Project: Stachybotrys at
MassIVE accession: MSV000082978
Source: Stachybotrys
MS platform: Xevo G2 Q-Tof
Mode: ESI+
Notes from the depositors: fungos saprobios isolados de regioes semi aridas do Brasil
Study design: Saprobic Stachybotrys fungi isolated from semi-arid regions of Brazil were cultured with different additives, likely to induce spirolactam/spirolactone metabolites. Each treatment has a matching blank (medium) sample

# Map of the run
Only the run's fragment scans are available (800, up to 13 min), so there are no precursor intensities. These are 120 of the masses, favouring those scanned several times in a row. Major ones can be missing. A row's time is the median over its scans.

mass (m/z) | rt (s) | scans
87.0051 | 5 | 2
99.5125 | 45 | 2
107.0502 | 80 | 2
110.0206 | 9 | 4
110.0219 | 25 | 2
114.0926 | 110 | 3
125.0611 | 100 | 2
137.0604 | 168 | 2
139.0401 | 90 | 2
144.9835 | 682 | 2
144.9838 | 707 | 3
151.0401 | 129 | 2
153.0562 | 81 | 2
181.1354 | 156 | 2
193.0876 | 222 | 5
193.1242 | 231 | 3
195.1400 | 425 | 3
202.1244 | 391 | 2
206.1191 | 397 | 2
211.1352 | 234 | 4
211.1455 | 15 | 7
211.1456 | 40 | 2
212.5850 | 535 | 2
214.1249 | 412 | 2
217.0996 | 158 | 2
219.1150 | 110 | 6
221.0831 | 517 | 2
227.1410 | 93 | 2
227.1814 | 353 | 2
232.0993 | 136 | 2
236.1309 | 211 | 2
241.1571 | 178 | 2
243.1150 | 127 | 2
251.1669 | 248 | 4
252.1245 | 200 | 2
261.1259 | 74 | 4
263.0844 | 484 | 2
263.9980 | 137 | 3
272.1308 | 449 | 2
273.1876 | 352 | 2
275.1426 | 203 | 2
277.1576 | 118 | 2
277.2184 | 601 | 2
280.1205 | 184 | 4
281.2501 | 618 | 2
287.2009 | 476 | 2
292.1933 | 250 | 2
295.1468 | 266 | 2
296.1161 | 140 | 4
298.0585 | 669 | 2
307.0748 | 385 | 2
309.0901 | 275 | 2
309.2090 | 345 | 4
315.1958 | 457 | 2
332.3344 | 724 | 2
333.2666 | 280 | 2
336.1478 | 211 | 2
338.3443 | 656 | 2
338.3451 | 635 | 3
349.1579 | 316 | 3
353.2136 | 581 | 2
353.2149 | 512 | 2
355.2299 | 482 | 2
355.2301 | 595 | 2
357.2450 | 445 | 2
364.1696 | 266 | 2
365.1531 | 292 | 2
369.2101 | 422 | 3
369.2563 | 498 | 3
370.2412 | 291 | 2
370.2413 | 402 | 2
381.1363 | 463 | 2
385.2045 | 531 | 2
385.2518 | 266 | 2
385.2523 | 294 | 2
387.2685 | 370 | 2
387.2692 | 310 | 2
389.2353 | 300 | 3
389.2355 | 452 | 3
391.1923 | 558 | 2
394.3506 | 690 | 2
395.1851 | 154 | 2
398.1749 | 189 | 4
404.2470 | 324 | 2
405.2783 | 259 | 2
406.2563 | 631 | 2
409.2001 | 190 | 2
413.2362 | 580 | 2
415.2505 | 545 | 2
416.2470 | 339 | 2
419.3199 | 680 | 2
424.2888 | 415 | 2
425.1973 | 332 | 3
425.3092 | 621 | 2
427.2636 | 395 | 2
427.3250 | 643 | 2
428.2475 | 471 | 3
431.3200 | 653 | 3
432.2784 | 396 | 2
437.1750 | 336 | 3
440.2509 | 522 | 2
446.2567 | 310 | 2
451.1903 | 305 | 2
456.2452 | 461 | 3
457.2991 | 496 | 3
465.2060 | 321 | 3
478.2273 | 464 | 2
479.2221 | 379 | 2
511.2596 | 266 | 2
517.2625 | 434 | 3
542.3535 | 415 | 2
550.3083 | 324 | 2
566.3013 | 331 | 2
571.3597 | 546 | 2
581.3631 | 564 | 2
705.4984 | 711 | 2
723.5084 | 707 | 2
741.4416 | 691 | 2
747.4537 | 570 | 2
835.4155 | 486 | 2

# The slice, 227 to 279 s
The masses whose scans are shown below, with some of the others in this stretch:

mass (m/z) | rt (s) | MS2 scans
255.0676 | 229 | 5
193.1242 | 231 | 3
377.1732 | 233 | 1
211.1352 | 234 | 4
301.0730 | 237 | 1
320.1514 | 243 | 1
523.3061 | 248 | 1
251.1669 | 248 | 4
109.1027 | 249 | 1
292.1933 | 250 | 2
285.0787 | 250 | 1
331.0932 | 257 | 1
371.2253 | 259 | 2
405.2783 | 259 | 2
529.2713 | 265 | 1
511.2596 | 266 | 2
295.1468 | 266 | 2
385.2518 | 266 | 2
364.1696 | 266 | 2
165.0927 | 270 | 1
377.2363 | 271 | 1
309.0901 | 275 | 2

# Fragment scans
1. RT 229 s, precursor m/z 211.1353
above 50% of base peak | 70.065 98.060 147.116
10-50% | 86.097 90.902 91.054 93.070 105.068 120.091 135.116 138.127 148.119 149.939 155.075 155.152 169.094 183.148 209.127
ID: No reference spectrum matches. No formula scored well. Losses from the precursor: CH2O2 + H2O to 147.116.

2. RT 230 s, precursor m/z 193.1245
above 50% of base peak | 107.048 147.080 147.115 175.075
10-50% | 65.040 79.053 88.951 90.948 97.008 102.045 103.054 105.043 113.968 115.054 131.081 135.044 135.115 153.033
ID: Ion C12H17O2+, likely [M+H]+ of C12H16O2; structure open. Much of the strong signal is not assigned to this ion.

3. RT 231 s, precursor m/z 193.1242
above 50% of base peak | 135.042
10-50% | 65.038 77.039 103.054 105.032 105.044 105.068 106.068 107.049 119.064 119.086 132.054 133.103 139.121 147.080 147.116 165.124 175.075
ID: Ion C12H17O2+, likely [M+H]+ of C12H16O2; structure open. Much of the strong signal is not assigned to this ion.

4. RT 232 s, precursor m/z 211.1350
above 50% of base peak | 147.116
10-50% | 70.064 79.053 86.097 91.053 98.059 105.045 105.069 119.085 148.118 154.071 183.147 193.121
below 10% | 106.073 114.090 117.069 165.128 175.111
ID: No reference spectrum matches. No formula scored well. Losses from the precursor: CH2O2 + H2O to 147.116. Small ions: 165.128 C11H17O+.

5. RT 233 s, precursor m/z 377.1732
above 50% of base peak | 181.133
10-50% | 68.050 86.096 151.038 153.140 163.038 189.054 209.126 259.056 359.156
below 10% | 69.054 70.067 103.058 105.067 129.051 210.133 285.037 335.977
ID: Tentative composition C19H25N2O6+. Estimated probability 0.60.
Structure candidates for C19H24N2O6 [M+H]+, most likely first: COc1ccc(C(=O)N2CCC3(CCC(=O)N(CC(=O)O)C3)CC2)c(O)c1: 10%; none of these: 90%
Fragment ions: 189.054 C11H9O3+; 181.133 C10H17N2O+; 163.038 C9H7O3+; 151.038 C8H7O3+; 86.096 C5H12N+; 68.050 C4H6N+

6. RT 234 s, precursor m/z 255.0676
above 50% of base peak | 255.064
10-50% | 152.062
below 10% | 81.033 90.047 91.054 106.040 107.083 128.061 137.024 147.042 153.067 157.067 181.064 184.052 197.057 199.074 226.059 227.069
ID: Formula C15H10O4, ion [M+H]+. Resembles Daidzein (O=c1c(-c2ccc(O)cc2)coc2cc(O)ccc12) but not peak for peak; possibly an isomer. The isomer Chrysin (O=c1cc(-c2ccccc2)oc2cc(O)cc(O)c12) fits about as well. Class: Isoflavonoids.
Fragment ions: 255.064 C15H11O4+ precursor; 227.069 C14H11O3+ loss of CO; 199.074 C13H11O2+ loss of C2O2; 184.052 C12H8O2+•; 181.064 C13H9O+ loss of C2H2O3; 152.062 C12H8+•; 137.024 C7H5O3+; 128.061 C10H8+•; 91.054 C7H7+; 81.033 C5H5O+

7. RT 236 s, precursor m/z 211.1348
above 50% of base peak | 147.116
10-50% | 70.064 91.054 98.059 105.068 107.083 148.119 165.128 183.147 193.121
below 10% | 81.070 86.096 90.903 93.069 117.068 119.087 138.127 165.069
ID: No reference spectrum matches. No formula scored well. Losses from the precursor: H2O to 193.121, CH2O2 to 165.128, CH2O2 + H2O to 147.116. Small ions: 165.128 C11H17O+, 81.070 C6H9+.

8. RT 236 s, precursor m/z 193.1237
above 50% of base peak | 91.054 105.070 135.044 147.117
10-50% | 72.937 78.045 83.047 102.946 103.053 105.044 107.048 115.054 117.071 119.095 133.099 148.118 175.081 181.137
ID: Ion C12H17O2+, likely [M+H]+ of C12H16O2; structure open.

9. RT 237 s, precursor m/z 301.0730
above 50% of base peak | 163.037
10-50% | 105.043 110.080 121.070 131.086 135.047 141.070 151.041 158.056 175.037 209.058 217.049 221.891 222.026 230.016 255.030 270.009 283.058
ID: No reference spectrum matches. No formula scored well. Losses from the precursor: H2O to 283.058. Small ions: 141.070 C11H9+, 131.086 C10H11+.

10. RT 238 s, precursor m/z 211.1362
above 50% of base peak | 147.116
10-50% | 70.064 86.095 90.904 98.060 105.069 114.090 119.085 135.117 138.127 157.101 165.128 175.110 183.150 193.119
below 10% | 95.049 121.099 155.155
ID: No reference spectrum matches. No formula scored well. Losses from the precursor: CH2O2 to 165.128, 3 H2O to 157.101. Small ions: 157.101 C12H13+, 138.127 C9H16N+.

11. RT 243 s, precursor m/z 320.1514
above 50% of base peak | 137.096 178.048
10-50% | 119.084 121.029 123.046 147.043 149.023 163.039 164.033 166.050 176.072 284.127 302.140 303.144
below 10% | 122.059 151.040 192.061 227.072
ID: Tentative composition C17H22NO5+. Estimated probability 0.60.
Fragment ions: 284.127 C17H18NO3+ loss of 2 H2O; 178.048 C9H8NO3+; 166.050 C8H8NO3+; 164.033 C8H6NO3+; 163.039 C9H7O3+; 151.040 C8H7O3+; 149.023 C8H5O3+; 147.043 C9H7O2+; 137.096 C9H13O+; 122.059 C7H8NO+; 121.029 C7H5O2+

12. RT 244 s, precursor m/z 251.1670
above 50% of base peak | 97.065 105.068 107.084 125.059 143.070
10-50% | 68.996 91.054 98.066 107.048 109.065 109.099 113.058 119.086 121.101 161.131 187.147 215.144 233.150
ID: The ion is C15H23O3+. Estimated probability 1.00.
Fragment ions: 187.147 C14H19+ loss of CH2O2 + H2O; 143.070 C7H11O3+; 125.059 C7H9O2+; 121.101 C9H13+; 119.086 C9H11+; 109.065 C7H9O+; 107.084 C8H11+; 107.048 C7H7O+; 97.065 C6H9O+; 91.054 C7H7+; 68.996 C3HO2+

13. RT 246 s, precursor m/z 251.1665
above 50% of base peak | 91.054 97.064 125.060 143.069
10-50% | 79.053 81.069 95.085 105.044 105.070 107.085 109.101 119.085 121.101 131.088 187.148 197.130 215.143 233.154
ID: The ion is C15H23O3+. Estimated probability 1.00.
Fragment ions: 233.154 C15H21O2+ loss of H2O; 215.143 C15H19O+ loss of 2 H2O; 187.148 C14H19+ loss of CH2O2 + H2O; 143.069 C7H11O3+; 125.060 C7H9O2+; 121.101 C9H13+; 119.085 C9H11+; 109.101 C8H13+; 107.085 C8H11+; 105.070 C8H9+; 97.064 C6H9O+; 95.085 C7H11+; 91.054 C7H7+; 81.069 C6H9+; 79.053 C6H7+

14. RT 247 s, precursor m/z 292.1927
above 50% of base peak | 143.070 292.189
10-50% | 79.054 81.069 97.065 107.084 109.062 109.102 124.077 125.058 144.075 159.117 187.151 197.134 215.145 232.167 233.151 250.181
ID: The ion is C17H26NO3+. Estimated probability 0.99.
Fragment ions: 292.189 C17H26NO3+ precursor; 250.181 C15H24NO2+ loss of C2H2O; 159.117 C12H15+; 143.070 C7H11O3+; 125.058 C7H9O2+; 109.102 C8H13+; 107.084 C8H11+; 97.065 C6H9O+; 81.069 C6H9+; 79.054 C6H7+

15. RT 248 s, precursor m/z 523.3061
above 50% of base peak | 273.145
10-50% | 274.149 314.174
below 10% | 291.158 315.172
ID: Tentative composition C30H44NaO6+. Estimated probability 0.81.
Fragment ions: 314.174 C16H26O6+•; 273.145 C15H22NaO3+

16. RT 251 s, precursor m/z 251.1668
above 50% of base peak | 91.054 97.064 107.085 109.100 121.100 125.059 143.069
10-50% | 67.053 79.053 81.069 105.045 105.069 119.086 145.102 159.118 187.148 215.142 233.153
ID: The ion is C15H23O3+. Estimated probability 1.00.
Fragment ions: 233.153 C15H21O2+ loss of H2O; 215.142 C15H19O+ loss of 2 H2O; 187.148 C14H19+ loss of CH2O2 + H2O; 145.102 C11H13+; 143.069 C7H11O3+; 125.059 C7H9O2+; 121.100 C9H13+; 119.086 C9H11+; 109.100 C8H13+; 107.085 C8H11+; 105.069 C8H9+; 97.064 C6H9O+; 91.054 C7H7+; 81.069 C6H9+; 79.053 C6H7+; 67.053 C5H7+

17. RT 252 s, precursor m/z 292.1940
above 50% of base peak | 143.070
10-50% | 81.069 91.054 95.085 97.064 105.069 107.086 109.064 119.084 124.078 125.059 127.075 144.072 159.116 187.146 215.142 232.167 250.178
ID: The ion is C17H26NO3+. Estimated probability 0.99.
Fragment ions: 250.178 C15H24NO2+ loss of C2H2O; 215.142 C15H19O+ loss of C2H7NO2; 159.116 C12H15+; 143.070 C7H11O3+; 127.075 C7H11O2+; 125.059 C7H9O2+; 119.084 C9H11+; 109.064 C7H9O+; 107.086 C8H11+; 105.069 C8H9+; 97.064 C6H9O+; 95.085 C7H11+; 91.054 C7H7+; 81.069 C6H9+

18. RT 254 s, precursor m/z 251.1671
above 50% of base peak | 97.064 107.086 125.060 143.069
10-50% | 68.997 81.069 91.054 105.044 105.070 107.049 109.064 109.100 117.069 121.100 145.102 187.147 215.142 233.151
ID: The ion is C15H23O3+. Estimated probability 1.00.
Fragment ions: 215.142 C15H19O+ loss of 2 H2O; 187.147 C14H19+ loss of CH2O2 + H2O; 145.102 C11H13+; 143.069 C7H11O3+; 125.060 C7H9O2+; 121.100 C9H13+; 117.069 C9H9+; 109.100 C8H13+; 109.064 C7H9O+; 107.086 C8H11+; 107.049 C7H7O+; 105.070 C8H9+; 97.064 C6H9O+; 91.054 C7H7+; 81.069 C6H9+; 68.997 C3HO2+

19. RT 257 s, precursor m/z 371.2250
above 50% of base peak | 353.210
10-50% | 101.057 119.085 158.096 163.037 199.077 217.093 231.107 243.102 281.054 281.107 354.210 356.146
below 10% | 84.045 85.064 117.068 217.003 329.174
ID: The ion is C23H31O4+.

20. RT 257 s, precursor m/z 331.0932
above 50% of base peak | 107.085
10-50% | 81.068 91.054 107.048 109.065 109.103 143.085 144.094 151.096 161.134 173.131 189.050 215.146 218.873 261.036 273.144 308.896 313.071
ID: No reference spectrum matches. No formula scored well. Small ions: 143.085 C11H11+, 107.085 C8H11+, 91.054 C7H7+. Commonly read as 91.054 (benzyl or tropylium), though other structures fit.

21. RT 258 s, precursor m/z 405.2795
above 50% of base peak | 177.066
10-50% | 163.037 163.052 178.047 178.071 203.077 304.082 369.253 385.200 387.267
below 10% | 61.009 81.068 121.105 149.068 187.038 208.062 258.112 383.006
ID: Tentative composition C23H37N2O4+. Estimated probability 0.63.
Fragment ions: 369.253 C23H33N2O2+ loss of 2 H2O; 187.038 C11H7O3+; 177.066 C9H9N2O2+; 163.037 C9H7O3+

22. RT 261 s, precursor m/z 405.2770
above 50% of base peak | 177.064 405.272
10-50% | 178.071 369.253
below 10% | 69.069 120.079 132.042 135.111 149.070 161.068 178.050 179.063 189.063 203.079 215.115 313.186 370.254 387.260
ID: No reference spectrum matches. No formula scored well. Losses from the precursor: H2O to 387.260, 2 H2O to 369.253. Small ions: 69.069 C5H9+.

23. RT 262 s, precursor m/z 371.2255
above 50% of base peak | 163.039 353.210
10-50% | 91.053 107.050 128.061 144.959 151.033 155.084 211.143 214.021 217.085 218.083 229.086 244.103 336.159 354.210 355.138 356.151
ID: The ion is C23H31O4+. Much of the strong signal is not assigned to this ion.

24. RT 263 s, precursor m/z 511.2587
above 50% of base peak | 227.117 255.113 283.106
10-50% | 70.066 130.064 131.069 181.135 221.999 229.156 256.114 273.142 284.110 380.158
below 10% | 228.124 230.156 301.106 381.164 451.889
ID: Ion C27H35N4O6+, likely [M+H]+ of C27H34N4O6; structure open. Estimated probability 0.91.
Fragment ions: 380.158 C21H22N3O4+; 301.106 C17H17O5+; 283.106 C16H15N2O3+; 273.142 C12H21N2O5+; 255.113 C15H15N2O2+; 229.156 C11H21N2O3+; 227.117 C14H15N2O+; 130.064 C9H8N+; 70.066 C4H8N+

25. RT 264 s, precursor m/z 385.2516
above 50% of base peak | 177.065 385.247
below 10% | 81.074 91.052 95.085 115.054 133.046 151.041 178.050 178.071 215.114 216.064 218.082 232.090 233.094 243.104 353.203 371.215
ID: Ion C23H33N2O3+, likely [M+H]+ of C23H32N2O3; structure open. Estimated probability 0.90.
Structure candidates for C23H32N2O3 [M+H]+, most likely first: CC1CCC2C(C)(C)C(O)CCC2(C)C12Cc1c(O)cc3c(c1O2)C(N)=NC3: 20%; CC1CCC2C(C)(C)C(O)CCC2(C)C12Cc1c(O)cc3c(c1O2)CNC3=N: 6%; CC1CCC2C(C)(C)C(N)CCC23Oc2c(c(O)cc4c2CNC4=O)CC13C: 4%; none of these: 70%
Fragment ions: 385.247 C23H33N2O3+ precursor; 216.064 C12H10NO3+; 178.050 C9H8NO3+; 177.065 C9H9N2O2+

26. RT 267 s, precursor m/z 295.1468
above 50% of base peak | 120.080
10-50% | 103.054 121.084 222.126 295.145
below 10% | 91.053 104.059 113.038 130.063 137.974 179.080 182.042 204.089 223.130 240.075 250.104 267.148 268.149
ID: Ion C18H19N2O2+, likely [M+H]+ of C18H18N2O2; structure open. Estimated probability 0.84.
Fragment ions: 295.145 C18H19N2O2+ precursor; 267.148 C17H19N2O+ loss of CO; 222.126 C16H16N+ loss of C2H3NO2; 179.080 C9H11N2O2+; 120.080 C8H10N+; 113.038 C9H5+; 103.054 C8H7+; 91.053 C7H7+

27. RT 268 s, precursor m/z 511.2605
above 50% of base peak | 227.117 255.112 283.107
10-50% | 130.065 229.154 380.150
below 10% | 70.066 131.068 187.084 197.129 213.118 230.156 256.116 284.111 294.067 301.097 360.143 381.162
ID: Ion C27H35N4O6+, likely [M+H]+ of C27H34N4O6; structure open. Estimated probability 0.91.
Fragment ions: 381.162 C25H21N2O2+; 380.150 C22H22NO5+; 360.143 C19H22NO6+; 283.107 C16H15N2O3+; 255.112 C15H15N2O2+; 229.154 C11H21N2O3+; 227.117 C14H15N2O+; 213.118 C5H17N4O5+; 197.129 C10H17N2O2+; 130.065 C9H8N+; 70.066 C4H8N+

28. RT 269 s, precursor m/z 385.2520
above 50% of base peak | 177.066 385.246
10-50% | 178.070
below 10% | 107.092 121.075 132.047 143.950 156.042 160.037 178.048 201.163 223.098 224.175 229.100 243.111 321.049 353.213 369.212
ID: Ion C23H33N2O3+, likely [M+H]+ of C23H32N2O3; structure open. Estimated probability 0.92.
Structure candidates for C23H32N2O3 [M+H]+, most likely first: CC1CCC2C(C)(C)C(O)CCC2(C)C12Cc1c(O)cc3c(c1O2)C(N)=NC3: 10%; none of these: 90%
Fragment ions: 385.246 C23H33N2O3+ precursor; 177.066 C9H9N2O2+; 121.075 C7H9N2+

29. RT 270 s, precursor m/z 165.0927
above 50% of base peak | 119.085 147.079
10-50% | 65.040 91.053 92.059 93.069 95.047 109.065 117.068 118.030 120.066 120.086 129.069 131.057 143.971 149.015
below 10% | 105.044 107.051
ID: The ion is C10H13O2+.

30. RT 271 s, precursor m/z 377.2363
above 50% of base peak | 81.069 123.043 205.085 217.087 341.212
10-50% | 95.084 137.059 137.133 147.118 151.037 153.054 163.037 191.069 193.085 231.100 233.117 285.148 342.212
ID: Ion C22H33O5+, likely [M+H]+ of C22H32O5; structure open. Estimated probability 0.91.
Fragment ions: 341.212 C22H29O3+ loss of 2 H2O; 233.117 C14H17O3+; 231.100 C14H15O3+; 205.085 C12H13O3+; 193.085 C11H13O3+; 191.069 C11H11O3+; 153.054 C8H9O3+; 137.133 C10H17+; 137.059 C8H9O2+; 123.043 C7H7O2+; 81.069 C6H9+

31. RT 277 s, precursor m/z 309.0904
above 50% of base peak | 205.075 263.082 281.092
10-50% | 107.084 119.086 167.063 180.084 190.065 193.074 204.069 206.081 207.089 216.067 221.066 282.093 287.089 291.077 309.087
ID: Tentatively Flazin, O=C(O)c1cc2c([nH]c3ccccc32)c(-c2ccc(CO)o2)n1 (C17H12N2O4, [M+H]+). Estimated probability 0.66.
Structure candidates for C17H12N2O4 [M+H]+, most likely first: Flazin, O=C(O)c1cc2c([nH]c3ccccc32)c(-c2ccc(CO)o2)n1: 66%; none of these: 34%
Fragment ions: 309.087 C17H13N2O4+ precursor; 291.077 C17H11N2O3+ loss of H2O; 281.092 C16H13N2O3+ loss of CO; 263.082 C16H11N2O2+ loss of CH2O2; 216.067 C15H8N2+•; 205.075 C14H9N2+; 204.069 C14H8N2+•; 193.074 C13H9N2+; 190.065 C14H8N+

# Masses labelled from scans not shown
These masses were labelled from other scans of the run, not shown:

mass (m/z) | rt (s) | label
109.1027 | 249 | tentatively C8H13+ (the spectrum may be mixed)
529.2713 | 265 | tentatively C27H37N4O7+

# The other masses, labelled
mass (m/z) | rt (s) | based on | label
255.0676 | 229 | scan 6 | tentatively Daidzein or an isomer, C15H10O4 [M+H]+
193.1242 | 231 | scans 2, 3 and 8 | probably C12H16O2 [M+H]+ (the spectrum may be mixed)
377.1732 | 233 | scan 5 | tentatively C19H25N2O6+
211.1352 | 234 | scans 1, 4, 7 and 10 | not assigned
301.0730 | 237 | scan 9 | not assigned
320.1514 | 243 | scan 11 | tentatively C17H22NO5+
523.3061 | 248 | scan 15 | tentatively C30H44NaO6+
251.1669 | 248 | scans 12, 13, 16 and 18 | C15H23O3+
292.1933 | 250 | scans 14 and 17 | C17H26NO3+
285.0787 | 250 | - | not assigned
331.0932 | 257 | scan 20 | not assigned
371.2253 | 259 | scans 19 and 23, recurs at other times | probably C23H31O4+ (perhaps background, or a peak's tail)
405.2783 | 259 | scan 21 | tentatively C23H37N2O4+
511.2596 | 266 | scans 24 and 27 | probably C27H34N4O6 [M+H]+
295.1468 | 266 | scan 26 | probably C18H18N2O2 [M+H]+
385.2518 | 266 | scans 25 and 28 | probably C23H32N2O3 [M+H]+
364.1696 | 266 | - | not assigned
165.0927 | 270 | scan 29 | probably C10H13O2+
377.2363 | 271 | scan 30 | probably C22H32O5 [M+H]+
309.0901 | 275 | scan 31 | tentatively Flazin, C17H12N2O4 [M+H]+